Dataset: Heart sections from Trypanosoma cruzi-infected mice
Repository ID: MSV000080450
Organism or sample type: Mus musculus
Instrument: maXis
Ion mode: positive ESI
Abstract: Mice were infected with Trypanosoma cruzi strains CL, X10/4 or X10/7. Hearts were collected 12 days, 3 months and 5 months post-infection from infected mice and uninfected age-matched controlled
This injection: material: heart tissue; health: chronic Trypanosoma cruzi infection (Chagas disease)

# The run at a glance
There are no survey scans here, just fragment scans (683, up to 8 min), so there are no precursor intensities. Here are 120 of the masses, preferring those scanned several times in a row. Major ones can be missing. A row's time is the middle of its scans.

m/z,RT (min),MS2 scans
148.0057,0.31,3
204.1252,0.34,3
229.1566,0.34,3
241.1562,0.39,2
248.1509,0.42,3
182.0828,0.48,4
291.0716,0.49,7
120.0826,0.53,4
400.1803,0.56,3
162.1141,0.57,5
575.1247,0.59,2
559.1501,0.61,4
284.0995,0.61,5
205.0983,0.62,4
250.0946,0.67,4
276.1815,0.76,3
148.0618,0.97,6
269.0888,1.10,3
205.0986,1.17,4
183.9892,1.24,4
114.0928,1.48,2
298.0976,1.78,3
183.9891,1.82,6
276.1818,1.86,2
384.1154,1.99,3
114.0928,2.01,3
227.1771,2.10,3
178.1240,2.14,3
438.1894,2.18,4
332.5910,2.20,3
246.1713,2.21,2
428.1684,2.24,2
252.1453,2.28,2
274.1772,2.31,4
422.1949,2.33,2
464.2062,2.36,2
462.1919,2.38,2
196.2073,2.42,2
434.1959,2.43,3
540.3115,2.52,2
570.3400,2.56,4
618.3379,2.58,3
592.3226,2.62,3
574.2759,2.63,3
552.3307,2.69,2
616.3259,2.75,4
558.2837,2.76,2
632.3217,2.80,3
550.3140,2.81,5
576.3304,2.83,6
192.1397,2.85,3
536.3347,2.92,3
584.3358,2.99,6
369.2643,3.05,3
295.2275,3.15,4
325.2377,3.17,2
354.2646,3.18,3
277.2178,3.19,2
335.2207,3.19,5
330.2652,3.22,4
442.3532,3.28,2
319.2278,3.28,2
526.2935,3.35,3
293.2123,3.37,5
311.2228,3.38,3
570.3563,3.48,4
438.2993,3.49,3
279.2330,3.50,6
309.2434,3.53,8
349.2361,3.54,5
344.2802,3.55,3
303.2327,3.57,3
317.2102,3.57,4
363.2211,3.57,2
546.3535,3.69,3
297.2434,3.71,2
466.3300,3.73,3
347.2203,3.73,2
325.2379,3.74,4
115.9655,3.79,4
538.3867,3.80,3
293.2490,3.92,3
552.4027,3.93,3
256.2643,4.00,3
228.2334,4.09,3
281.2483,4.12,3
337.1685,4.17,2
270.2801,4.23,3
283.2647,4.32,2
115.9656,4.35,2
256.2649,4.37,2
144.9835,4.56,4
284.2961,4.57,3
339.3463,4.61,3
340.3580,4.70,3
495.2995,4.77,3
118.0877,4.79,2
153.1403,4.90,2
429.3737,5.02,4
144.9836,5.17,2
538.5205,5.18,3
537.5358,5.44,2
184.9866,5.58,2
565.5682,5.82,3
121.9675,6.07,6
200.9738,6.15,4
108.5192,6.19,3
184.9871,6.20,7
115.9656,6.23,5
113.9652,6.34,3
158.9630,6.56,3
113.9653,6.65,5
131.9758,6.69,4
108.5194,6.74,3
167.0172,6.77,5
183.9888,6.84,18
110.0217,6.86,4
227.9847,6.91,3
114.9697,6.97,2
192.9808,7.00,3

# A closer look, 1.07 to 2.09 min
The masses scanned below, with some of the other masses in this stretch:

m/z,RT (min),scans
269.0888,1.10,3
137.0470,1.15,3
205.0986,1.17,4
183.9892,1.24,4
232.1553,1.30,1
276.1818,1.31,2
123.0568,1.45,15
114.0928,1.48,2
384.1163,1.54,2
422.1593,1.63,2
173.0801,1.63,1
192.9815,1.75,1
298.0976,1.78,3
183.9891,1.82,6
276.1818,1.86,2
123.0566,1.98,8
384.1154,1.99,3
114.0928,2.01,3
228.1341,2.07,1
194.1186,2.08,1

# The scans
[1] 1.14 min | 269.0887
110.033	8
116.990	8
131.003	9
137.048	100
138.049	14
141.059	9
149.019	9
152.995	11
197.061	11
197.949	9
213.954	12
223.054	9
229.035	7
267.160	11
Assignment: Likely formula C10H12N4O5 ([M+H]+, ion C10H13N4O5+). Estimated probability 0.87.
Fragment ions: 149.019 C3H5N2O5+ loss of C7H8N2
Chance of each structure for C10H12N4O5 [M+H]+: Allopurinol riboside, OCC1OC(n2ncc3c(O)ncnc32)C(O)C1O 15% | Inosine, O=c1nc[nH]c2c1ncn2C1OC(CO)C(O)C1O 8% | none of these 77%

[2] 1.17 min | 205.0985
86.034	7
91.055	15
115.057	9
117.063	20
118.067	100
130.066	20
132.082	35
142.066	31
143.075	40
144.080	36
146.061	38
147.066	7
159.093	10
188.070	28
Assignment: [M+H]+ of C11H12N2O2, probably Tryptophan, NC(Cc1c[nH]c2ccccc12)C(=O)O. Estimated probability 0.70.
Fragment ions: 188.070 C11H10NO2+ loss of NH3 | 159.093 C10H11N2+ tryptophan immonium | 146.061 C9H8NO+ loss of C2H5NO | 144.080 C10H10N+ loss of CH3NO2 | 142.066 C10H8N+ loss of CH5NO2 | 132.082 C9H10N+ from *Cc1c[nH]c2ccccc12 | 130.066 C9H8N+ indolylmethyl (quinolinium) | 91.055 C7H7+ loss of C4H6N2O2
Chance of each structure for C11H12N2O2 [M+H]+: Tryptophan, NC(Cc1c[nH]c2ccccc12)C(=O)O 70% | none of these 30%

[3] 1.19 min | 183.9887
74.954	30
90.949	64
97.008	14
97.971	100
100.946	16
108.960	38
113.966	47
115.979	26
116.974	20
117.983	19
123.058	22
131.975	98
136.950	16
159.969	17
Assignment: Reads as inorganic or metal-containing ion. Estimated probability 0.80.

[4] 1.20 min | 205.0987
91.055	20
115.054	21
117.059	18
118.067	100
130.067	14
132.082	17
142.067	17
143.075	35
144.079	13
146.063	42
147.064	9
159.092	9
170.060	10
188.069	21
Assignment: [M+H]+ of C11H12N2O2; best candidate, uncertain: Tryptophan, NC(Cc1c[nH]c2ccccc12)C(=O)O. Much of the strong signal is not assigned to this ion.

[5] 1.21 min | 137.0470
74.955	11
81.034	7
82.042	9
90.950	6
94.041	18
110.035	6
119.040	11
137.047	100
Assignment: Composition C5H5N4O+; not identified further. A better scan would help confirm this.

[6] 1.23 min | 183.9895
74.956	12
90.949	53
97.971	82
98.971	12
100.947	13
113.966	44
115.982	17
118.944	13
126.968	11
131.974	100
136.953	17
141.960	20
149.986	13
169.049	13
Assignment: Reads as inorganic or metal-containing ion. Estimated probability 0.80.

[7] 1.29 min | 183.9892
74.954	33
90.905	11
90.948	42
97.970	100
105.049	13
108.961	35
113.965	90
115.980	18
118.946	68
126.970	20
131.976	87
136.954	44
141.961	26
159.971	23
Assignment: Reads as inorganic or metal-containing ion. Estimated probability 0.80.

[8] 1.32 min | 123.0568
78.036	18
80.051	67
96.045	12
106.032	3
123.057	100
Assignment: Ion formula probably C6H7N2O+. A better scan would help confirm this.

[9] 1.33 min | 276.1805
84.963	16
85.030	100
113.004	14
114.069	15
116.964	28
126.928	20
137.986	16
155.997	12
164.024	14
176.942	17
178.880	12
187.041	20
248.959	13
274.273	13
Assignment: Ion formula probably C13H26NO5+. A better scan would help confirm this. Much of the strong signal is not assigned to this ion.

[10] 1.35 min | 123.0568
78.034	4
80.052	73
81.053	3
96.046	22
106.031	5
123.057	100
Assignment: Precursor loses HCN to 96.046, HNCO to 80.052. Fragments with one fitting formula: 96.046 C5H6NO+. Formula: undetermined. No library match.

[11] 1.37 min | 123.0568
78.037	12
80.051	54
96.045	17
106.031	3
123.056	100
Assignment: Precursor loses HCN to 96.045, HNCO to 80.051. Fragments with one fitting formula: 80.051 C5H6N+. Formula: undetermined. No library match.

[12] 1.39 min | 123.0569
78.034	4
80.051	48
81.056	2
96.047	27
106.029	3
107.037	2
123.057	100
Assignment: Precursor loses HCN to 96.047, HNCO to 80.051. Formula: undetermined. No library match.

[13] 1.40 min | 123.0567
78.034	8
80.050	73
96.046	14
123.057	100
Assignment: Precursor loses HCN to 96.046, HNCO to 80.050. Fragments with one fitting formula: 96.046 C5H6NO+, 80.050 C5H6N+. Formula: undetermined. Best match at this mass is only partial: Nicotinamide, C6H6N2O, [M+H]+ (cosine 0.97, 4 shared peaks).

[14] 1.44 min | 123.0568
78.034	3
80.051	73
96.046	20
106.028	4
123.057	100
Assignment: [M+H]+ of C6H6N2O, probably Nicotinamide, NC(=O)c1cccnc1. A better scan would help confirm this. Estimated probability 0.77.
Fragment ions: 123.057 C6H7N2O+ precursor | 106.028 C6H4NO+ loss of NH3 | 96.046 C5H6NO+ loss of HCN | 80.051 C5H6N+ loss of HNCO | 78.034 C5H4N+ loss of CH3NO
Chance of each structure for C6H6N2O [M+H]+: Nicotinamide, NC(=O)c1cccnc1 77% | none of these 23%

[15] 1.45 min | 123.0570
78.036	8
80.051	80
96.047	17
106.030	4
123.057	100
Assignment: Ion formula probably C4H12O2P+. Possibly formed in the source.

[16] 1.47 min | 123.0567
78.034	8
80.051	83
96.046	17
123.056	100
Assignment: [M+H]+ of C6H6N2O, probably Nicotinamide, NC(=O)c1cccnc1. A better scan would help confirm this. Estimated probability 0.72.
Fragment ions: 123.056 C6H7N2O+ precursor | 96.046 C5H6NO+ loss of HCN | 80.051 C5H6N+ loss of HNCO | 78.034 C5H4N+ loss of CH3NO
Chance of each structure for C6H6N2O [M+H]+: Nicotinamide, NC(=O)c1cccnc1 72% | none of these 28%

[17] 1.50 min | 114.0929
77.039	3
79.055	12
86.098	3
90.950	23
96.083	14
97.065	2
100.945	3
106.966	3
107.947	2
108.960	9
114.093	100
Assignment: Precursor loses H2O to 96.083, CO to 86.098, H2O + NH3 to 79.055. Formula: undetermined. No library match.

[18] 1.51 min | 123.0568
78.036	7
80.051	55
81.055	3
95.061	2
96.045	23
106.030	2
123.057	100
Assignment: Precursor loses HCN to 96.045, HNCO to 80.051, CH3NO to 78.036. Fragments with one fitting formula: 80.051 C5H6N+. Formula: undetermined. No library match.

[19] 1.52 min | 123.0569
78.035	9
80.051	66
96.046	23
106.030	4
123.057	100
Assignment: Precursor loses HCN to 96.046, HNCO to 80.051, CH3NO to 78.035. Fragments with one fitting formula: 80.051 C5H6N+. Formula: undetermined. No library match.

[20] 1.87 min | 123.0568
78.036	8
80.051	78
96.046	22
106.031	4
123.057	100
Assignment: Precursor loses HCN to 96.046, HNCO to 80.051. Fragments with one fitting formula: 96.046 C5H6NO+, 80.051 C5H6N+. Formula: undetermined. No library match.

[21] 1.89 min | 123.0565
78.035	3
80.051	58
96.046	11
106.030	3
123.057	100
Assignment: Precursor loses HCN to 96.046, HNCO to 80.051. Ranked ion formulas (unconfirmed): C6H7N2O+ 0.73. If right, neutral C6H6N2O, [M+H]+. If C6H7N2O+: assigned product ions: 106.030 C6H4NO+, 80.051 C5H6N+, 78.035 C5H4N+. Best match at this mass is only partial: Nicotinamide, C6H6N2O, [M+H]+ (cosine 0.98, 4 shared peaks).

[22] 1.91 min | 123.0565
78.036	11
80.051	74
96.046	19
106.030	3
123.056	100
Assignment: Precursor loses HCN to 96.046, HNCO to 80.051, CH3NO to 78.036. Ranked ion formulas (unconfirmed): C6H7N2O+ 0.70. If right, neutral C6H6N2O, [M+H]+. If C6H7N2O+: assigned ions: 106.030 C6H4NO+, 96.046 C5H6NO+, 80.051 C5H6N+. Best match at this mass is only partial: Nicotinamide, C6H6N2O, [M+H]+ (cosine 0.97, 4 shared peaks).

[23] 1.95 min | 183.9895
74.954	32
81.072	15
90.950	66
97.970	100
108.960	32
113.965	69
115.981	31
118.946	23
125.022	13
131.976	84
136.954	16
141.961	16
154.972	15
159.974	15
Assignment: Reads as inorganic or metal-containing ion. Estimated probability 0.80.

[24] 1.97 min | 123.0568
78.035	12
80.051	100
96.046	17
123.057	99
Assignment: Precursor loses HCN to 96.046, HNCO to 80.051, CH3NO to 78.035. Fragments with one fitting formula: 96.046 C5H6NO+, 80.051 C5H6N+. Formula: undetermined. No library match.

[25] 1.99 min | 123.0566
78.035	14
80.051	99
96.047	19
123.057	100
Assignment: Precursor loses HCN to 96.047, HNCO to 80.051, CH3NO to 78.035. Fragments with one fitting formula: 80.051 C5H6N+, 78.035 C5H4N+. Ranked ion formulas (unconfirmed): C6H7N2O+ 0.44. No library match.

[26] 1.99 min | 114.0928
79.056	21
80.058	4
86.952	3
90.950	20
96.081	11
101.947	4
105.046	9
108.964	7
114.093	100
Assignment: Precursor loses H2O + NH3 to 79.056. Formula: undetermined. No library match.

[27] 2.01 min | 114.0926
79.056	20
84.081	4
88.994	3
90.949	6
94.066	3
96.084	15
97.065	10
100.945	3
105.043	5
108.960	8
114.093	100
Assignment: Ion formula probably C6H12NO+. A better scan would help confirm this.

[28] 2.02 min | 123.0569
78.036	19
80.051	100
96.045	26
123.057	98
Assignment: Precursor loses HNCO to 80.051, CH3NO to 78.036. Fragments with one fitting formula: 80.051 C5H6N+. Formula: undetermined. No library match.

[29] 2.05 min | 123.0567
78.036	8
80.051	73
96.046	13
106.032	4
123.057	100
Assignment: Precursor loses HCN to 96.046, HNCO to 80.051, CH3NO to 78.036. Fragments with one fitting formula: 96.046 C5H6NO+. Formula: undetermined. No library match.

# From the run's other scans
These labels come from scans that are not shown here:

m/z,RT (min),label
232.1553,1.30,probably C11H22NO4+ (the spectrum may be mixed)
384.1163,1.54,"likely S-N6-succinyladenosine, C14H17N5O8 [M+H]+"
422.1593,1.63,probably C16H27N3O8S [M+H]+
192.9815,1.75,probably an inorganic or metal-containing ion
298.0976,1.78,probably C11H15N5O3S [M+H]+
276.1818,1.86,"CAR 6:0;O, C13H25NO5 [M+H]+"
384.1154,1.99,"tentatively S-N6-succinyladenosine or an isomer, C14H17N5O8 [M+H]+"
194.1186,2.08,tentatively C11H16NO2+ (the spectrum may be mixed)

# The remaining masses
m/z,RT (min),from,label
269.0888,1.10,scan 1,probably C10H12N4O5 [M+H]+
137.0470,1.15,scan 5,probably C5H5N4O+
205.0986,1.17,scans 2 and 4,"likely Tryptophan, C11H12N2O2 [M+H]+"
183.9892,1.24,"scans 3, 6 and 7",probably an inorganic or metal-containing ion
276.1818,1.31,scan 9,tentatively C13H26NO5+ (the spectrum may be mixed)
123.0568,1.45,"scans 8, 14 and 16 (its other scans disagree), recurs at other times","likely Nicotinamide, C6H6N2O [M+H]+ (perhaps background, or a peak's tail)"
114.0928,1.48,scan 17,unlabelled
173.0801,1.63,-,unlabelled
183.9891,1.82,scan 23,probably an inorganic or metal-containing ion
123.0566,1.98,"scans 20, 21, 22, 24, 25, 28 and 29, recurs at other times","unlabelled (perhaps background, or a peak's tail)"
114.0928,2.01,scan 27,tentatively C6H12NO+
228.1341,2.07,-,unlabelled